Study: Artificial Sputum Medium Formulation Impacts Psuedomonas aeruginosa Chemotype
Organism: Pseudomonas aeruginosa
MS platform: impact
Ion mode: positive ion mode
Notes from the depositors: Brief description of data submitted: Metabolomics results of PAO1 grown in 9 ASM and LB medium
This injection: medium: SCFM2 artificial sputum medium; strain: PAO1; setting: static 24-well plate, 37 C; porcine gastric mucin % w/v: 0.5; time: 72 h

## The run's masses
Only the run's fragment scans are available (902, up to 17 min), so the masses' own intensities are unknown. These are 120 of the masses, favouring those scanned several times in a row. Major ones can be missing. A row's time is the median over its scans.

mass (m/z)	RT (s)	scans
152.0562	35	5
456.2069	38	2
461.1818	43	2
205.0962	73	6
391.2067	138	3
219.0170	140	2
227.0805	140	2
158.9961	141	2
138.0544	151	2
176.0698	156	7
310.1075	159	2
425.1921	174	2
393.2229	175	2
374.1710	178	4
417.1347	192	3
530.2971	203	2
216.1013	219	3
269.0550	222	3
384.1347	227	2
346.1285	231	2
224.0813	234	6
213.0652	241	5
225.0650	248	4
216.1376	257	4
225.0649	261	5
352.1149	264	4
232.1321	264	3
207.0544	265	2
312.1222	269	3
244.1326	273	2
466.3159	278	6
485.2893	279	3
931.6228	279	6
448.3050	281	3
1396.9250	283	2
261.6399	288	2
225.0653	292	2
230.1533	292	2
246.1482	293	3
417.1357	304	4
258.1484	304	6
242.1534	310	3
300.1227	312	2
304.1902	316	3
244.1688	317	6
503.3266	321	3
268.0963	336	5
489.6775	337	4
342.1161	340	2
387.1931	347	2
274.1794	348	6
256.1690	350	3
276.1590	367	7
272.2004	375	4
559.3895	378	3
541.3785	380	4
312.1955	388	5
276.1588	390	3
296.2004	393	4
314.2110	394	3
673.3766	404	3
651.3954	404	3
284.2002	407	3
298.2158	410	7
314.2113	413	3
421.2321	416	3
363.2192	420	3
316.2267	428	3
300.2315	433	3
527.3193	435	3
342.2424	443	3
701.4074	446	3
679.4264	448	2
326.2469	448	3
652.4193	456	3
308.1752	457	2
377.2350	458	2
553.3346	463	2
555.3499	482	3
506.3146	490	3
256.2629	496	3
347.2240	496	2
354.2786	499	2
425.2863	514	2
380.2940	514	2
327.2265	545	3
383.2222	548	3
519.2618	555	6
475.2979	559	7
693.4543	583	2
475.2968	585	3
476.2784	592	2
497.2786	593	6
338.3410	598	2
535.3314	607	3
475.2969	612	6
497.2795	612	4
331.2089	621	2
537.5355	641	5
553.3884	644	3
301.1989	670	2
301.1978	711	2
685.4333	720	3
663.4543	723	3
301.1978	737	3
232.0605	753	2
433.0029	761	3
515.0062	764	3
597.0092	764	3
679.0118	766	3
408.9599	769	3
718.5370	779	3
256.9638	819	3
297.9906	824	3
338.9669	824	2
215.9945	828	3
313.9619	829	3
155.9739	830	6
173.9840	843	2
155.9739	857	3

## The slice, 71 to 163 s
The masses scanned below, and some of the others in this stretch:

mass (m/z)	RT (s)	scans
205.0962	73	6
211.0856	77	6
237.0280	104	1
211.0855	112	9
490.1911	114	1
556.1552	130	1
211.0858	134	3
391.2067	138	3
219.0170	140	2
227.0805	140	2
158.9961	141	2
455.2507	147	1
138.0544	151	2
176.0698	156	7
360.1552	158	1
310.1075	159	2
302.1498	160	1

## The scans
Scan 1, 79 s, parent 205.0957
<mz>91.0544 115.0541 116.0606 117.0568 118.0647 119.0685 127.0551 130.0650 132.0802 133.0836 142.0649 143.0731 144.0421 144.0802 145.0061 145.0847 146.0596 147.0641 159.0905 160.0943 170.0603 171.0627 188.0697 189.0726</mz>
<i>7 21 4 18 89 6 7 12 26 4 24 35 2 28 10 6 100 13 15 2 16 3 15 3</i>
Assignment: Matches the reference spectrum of Tryptophan. Formula C11H12N2O2, ion [M+H]+, structure NC(Cc1c[nH]c2ccccc12)C(=O)O. (Indoles and derivatives).
Fragment ions:
  m/z 188.0697 C11H10NO2+ (loss of NH3)
  m/z 170.0603 C11H8NO+ (loss of H2O + NH3)
  m/z 159.0905 C10H11N2+ tryptophan immonium
  m/z 146.0596 C9H8NO+ (loss of C2H5NO)
  m/z 144.0802 C10H10N+ (loss of CH3NO2)
  m/z 143.0731 C10H9N+•
  m/z 142.0649 C10H8N+ (loss of CH5NO2)
  m/z 132.0802 C9H10N+ (loss of C2H3NO2)
  m/z 130.0650 C9H8N+ indolylmethyl (quinolinium)
  m/z 118.0647 C8H8N+ (loss of C3H5NO2)
  m/z 117.0568 C8H7N+•
  m/z 115.0541 C9H7+ (loss of C2H6N2O2)
  m/z 91.0544 C7H7+

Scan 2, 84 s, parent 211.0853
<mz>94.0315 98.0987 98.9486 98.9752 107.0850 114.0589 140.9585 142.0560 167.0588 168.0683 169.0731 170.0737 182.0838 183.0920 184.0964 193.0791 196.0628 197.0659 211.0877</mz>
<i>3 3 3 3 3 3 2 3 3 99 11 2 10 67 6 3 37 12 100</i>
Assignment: Pyocyanin, C13H10N2O, [M+H]+, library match (level 2). SMILES Cn1c2cccc(=O)c-2nc2ccccc21. Belongs to Organoheterocyclic compounds / Diazanaphthalenes.
Fragment ions:
  m/z 211.0877 precursor
  m/z 196.0628 C12H8N2O+•
  m/z 183.0920 C12H11N2+ (loss of CO)
  m/z 168.0683 C11H8N2+•

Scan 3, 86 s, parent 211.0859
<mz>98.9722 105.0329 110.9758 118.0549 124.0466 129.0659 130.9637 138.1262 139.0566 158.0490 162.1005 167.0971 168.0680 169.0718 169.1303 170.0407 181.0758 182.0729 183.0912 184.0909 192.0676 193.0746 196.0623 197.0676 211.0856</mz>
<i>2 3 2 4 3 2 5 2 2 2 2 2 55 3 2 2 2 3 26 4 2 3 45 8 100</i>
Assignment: Pyocyanin, C13H10N2O, [M+H]+, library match (level 2). SMILES Cn1c2cccc(=O)c-2nc2ccccc21 Isomers are not excluded. Compound class: Organoheterocyclic compounds / Diazanaphthalenes.
Fragment ions:
  m/z 211.0856 precursor
  m/z 196.0623 C12H8N2O+•
  m/z 193.0746 C13H9N2+ (loss of H2O)
  m/z 183.0912 C12H11N2+ (loss of CO)
  m/z 181.0758 C12H9N2+ (loss of CH2O)
  m/z 168.0680 C11H8N2+•

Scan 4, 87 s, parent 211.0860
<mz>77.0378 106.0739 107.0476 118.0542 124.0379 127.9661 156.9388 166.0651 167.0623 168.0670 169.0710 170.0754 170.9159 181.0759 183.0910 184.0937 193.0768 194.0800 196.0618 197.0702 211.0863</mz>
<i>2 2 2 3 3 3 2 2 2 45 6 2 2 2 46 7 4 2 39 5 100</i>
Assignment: [M+H]+, C13H10N2O, Cn1c2cccc(=O)c-2nc2ccccc21, Pyocyanin [level 2] Stereochemistry is not determined. Class: Organoheterocyclic compounds / Diazanaphthalenes.
Fragment ions:
  m/z 211.0863 precursor
  m/z 197.0702 C12H9N2O+ (loss of CH2)
  m/z 196.0618 C12H8N2O+•
  m/z 183.0910 C12H11N2+ (loss of CO)
  m/z 181.0759 C12H9N2+ (loss of CH2O)
  m/z 168.0670 C11H8N2+•

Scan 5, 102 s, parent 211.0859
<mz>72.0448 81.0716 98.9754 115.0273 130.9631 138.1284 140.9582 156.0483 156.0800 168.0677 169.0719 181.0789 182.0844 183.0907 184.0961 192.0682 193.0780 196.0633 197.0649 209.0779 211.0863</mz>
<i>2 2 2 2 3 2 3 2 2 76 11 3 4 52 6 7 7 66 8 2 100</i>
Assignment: Neutral formula C13H10N2O ([M+H]+); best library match Pyocyanin, SMILES Cn1c2cccc(=O)c-2nc2ccccc21. (Organoheterocyclic compounds / Diazanaphthalenes).
Fragment ions:
  m/z 211.0863 precursor
  m/z 196.0633 C12H8N2O+•
  m/z 183.0907 C12H11N2+ (loss of CO)
  m/z 168.0677 C11H8N2+•

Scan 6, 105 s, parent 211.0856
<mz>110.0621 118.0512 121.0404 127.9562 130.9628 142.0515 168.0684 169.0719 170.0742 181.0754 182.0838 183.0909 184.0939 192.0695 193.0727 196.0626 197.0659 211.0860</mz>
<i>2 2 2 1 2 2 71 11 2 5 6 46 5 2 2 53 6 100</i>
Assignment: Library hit: Pyocyanin; C13H10N2O; [M+H]+; Cn1c2cccc(=O)c-2nc2ccccc21. Class: Organoheterocyclic compounds > Diazanaphthalenes.
Fragment ions:
  m/z 211.0860 precursor
  m/z 196.0626 C12H8N2O+•
  m/z 183.0909 C12H11N2+ (loss of CO)
  m/z 181.0754 C12H9N2+ (loss of CH2O)
  m/z 168.0684 C11H8N2+•

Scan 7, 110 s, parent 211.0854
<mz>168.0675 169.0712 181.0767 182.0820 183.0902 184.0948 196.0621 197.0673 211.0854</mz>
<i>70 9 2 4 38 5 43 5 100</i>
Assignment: Pyocyanin, C13H10N2O, [M+H]+, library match (level 2). SMILES c12ccccc1n(C)c1cccc(=O)c-1n2. Compound class: Diazanaphthalenes.
Fragment ions:
  m/z 211.0854 precursor
  m/z 196.0621 C12H8N2O+•
  m/z 183.0902 C12H11N2+ (loss of CO)
  m/z 181.0767 C12H9N2+ (loss of CH2O)
  m/z 168.0675 C11H8N2+•

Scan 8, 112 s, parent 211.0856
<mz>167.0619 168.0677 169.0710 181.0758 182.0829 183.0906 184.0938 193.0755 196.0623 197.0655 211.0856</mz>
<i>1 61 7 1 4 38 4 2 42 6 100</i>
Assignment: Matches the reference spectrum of Pyocyanin. Formula C13H10N2O, ion [M+H]+, structure Cn1c2cccc(=O)c-2nc2ccccc21. (Organoheterocyclic compounds > Diazanaphthalenes).
Fragment ions:
  m/z 211.0856 precursor
  m/z 196.0623 C12H8N2O+•
  m/z 193.0755 C13H9N2+ (loss of H2O)
  m/z 183.0906 C12H11N2+ (loss of CO)
  m/z 181.0758 C12H9N2+ (loss of CH2O)
  m/z 168.0677 C11H8N2+•

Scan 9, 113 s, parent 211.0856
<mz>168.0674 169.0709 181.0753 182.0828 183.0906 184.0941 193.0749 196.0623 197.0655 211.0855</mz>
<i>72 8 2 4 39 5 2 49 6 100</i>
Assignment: [M+H]+ of Pyocyanin (C13H10N2O); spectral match. Cn1c2cccc(=O)c-2nc2ccccc21 Isomers are not excluded. Class: Organoheterocyclic compounds / Diazanaphthalenes.
Fragment ions:
  m/z 211.0855 precursor
  m/z 196.0623 C12H8N2O+•
  m/z 193.0749 C13H9N2+ (loss of H2O)
  m/z 183.0906 C12H11N2+ (loss of CO)
  m/z 181.0753 C12H9N2+ (loss of CH2O)
  m/z 168.0674 C11H8N2+•

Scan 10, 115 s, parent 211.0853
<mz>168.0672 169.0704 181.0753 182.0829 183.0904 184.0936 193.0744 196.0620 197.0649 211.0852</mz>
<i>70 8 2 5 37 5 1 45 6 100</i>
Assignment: Neutral formula C13H10N2O ([M+H]+); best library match Pyocyanin, SMILES Cn1c2cccc(=O)c-2nc2ccccc21. Compound class: Organoheterocyclic compounds / Diazanaphthalenes.
Fragment ions:
  m/z 211.0852 precursor
  m/z 196.0620 C12H8N2O+•
  m/z 183.0904 C12H11N2+ (loss of CO)
  m/z 181.0753 C12H9N2+ (loss of CH2O)
  m/z 168.0672 C11H8N2+•

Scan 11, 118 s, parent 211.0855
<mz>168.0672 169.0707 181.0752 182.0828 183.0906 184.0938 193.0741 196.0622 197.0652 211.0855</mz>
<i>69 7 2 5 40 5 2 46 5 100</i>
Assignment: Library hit: Pyocyanin; C13H10N2O; [M+H]+; Cn1c2cccc(=O)c-2nc2ccccc21. A positional isomer or stereoisomer could give the same spectrum. Class: Diazanaphthalenes.
Fragment ions:
  m/z 211.0855 precursor
  m/z 196.0622 C12H8N2O+•
  m/z 183.0906 C12H11N2+ (loss of CO)
  m/z 181.0752 C12H9N2+ (loss of CH2O)
  m/z 168.0672 C11H8N2+•

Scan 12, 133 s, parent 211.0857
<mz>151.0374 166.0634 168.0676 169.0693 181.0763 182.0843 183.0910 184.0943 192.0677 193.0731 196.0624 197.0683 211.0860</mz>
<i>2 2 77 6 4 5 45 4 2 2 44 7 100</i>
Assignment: C13H10N2O, seen as [M+H]+. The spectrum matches Pyocyanin, Cn1c2cccc(=O)c-2nc2ccccc21 (MSI level 2). (Diazanaphthalenes).
Fragment ions:
  m/z 211.0860 precursor
  m/z 196.0624 C12H8N2O+•
  m/z 183.0910 C12H11N2+ (loss of CO)
  m/z 181.0763 C12H9N2+ (loss of CH2O)
  m/z 168.0676 C11H8N2+•

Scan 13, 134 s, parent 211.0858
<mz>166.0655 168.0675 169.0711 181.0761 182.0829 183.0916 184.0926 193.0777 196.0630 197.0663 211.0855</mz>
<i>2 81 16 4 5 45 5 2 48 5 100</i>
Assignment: Putatively Pyocyanin (C13H10N2O, [M+H]+): Cn1c2cccc(=O)c-2nc2ccccc21 A positional isomer or stereoisomer could give the same spectrum. Belongs to Organoheterocyclic compounds > Diazanaphthalenes.
Fragment ions:
  m/z 211.0855 precursor
  m/z 196.0630 C12H8N2O+•
  m/z 183.0916 C12H11N2+ (loss of CO)
  m/z 181.0761 C12H9N2+ (loss of CH2O)
  m/z 168.0675 C11H8N2+•

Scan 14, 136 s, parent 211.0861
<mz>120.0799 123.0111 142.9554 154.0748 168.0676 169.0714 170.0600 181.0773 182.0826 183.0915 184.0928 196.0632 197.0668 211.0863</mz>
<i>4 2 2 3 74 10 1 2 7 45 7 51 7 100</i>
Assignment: Level 2: Pyocyanin | C13H10N2O | [M+H]+ | Cn1c2cccc(=O)c-2nc2ccccc21 A positional isomer or stereoisomer could give the same spectrum. Belongs to Diazanaphthalenes.
Fragment ions:
  m/z 211.0863 precursor
  m/z 196.0632 C12H8N2O+•
  m/z 183.0915 C12H11N2+ (loss of CO)
  m/z 168.0676 C11H8N2+•

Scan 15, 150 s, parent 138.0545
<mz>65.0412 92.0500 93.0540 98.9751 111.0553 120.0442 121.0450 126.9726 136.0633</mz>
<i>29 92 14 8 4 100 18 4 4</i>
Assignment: Neutral formula C7H7NO2 ([M+H]+); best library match 2-Aminobenzoic acid, SMILES Nc1ccccc1C(=O)O. Class: Benzene and substituted derivatives.
Fragment ions:
  m/z 120.0442 C7H6NO+ (loss of H2O)
  m/z 92.0500 C6H6N+ (loss of CH2O2)

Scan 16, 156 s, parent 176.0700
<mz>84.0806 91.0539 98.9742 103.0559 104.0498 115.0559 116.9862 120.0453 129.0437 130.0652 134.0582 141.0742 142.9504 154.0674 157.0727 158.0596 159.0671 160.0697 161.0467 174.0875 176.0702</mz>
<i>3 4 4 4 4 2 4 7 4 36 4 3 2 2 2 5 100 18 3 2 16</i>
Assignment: Ion C10H10NO2+, likely [M+H]+ of C10H9NO2; structure open. Estimated probability 0.96. Class: Quinolines and derivatives.
Candidates for C10H9NO2 [M+H]+, with the chance of each:
  0.46 1-hydroxy-2-methylquinolin-4-one, Cc1cc(=O)c2ccccc2n1O
  0.54 none of these
Fragment ions:
  m/z 176.0702 precursor
  m/z 159.0671 C10H9NO+•
  m/z 158.0596 C10H8NO+ (loss of H2O)
  m/z 130.0652 C9H8N+ (loss of CH2O2)

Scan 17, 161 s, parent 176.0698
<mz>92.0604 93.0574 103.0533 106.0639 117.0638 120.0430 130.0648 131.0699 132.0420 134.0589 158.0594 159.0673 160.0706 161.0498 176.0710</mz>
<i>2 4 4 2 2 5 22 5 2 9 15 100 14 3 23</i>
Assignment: Ion C10H10NO2+, likely [M+H]+ of C10H9NO2; structure open. Estimated probability 0.97. Class: Quinolines and derivatives.
Candidates for C10H9NO2 [M+H]+, with the chance of each:
  0.46 1-hydroxy-2-methylquinolin-4-one, Cc1cc(=O)c2ccccc2n1O
  0.54 none of these
Fragment ions:
  m/z 176.0710 precursor
  m/z 159.0673 C10H9NO+•
  m/z 158.0594 C10H8NO+ (loss of H2O)
  m/z 134.0589 C8H8NO+ (loss of C2H2O)
  m/z 130.0648 C9H8N+ (loss of CH2O2)
  m/z 103.0533 C8H7+ (loss of C2H3NO2)

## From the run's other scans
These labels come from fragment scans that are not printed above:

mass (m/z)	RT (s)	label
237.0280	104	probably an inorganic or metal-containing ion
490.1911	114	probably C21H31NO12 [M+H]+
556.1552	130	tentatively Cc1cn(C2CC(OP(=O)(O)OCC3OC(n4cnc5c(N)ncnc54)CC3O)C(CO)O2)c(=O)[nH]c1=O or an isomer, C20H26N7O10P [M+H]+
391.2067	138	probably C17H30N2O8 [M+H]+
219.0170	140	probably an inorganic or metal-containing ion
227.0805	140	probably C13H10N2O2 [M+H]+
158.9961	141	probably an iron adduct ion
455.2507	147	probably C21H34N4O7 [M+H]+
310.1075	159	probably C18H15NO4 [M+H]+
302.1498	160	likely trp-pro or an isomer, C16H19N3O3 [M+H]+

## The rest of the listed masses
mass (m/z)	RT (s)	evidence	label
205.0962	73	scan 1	putatively Tryptophan, C11H12N2O2 [M+H]+
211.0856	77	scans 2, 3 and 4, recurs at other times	putatively Pyocyanin, C13H10N2O [M+H]+ (perhaps background, or a peak's tail)
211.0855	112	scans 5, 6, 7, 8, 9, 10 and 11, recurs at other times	putatively Pyocyanin, C13H10N2O [M+H]+ (perhaps background, or a peak's tail)
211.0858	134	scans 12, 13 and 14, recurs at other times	putatively Pyocyanin, C13H10N2O [M+H]+ (perhaps background, or a peak's tail)
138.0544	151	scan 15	putatively 2-Aminobenzoic acid, C7H7NO2 [M+H]+
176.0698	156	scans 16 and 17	probably C10H9NO2 [M+H]+
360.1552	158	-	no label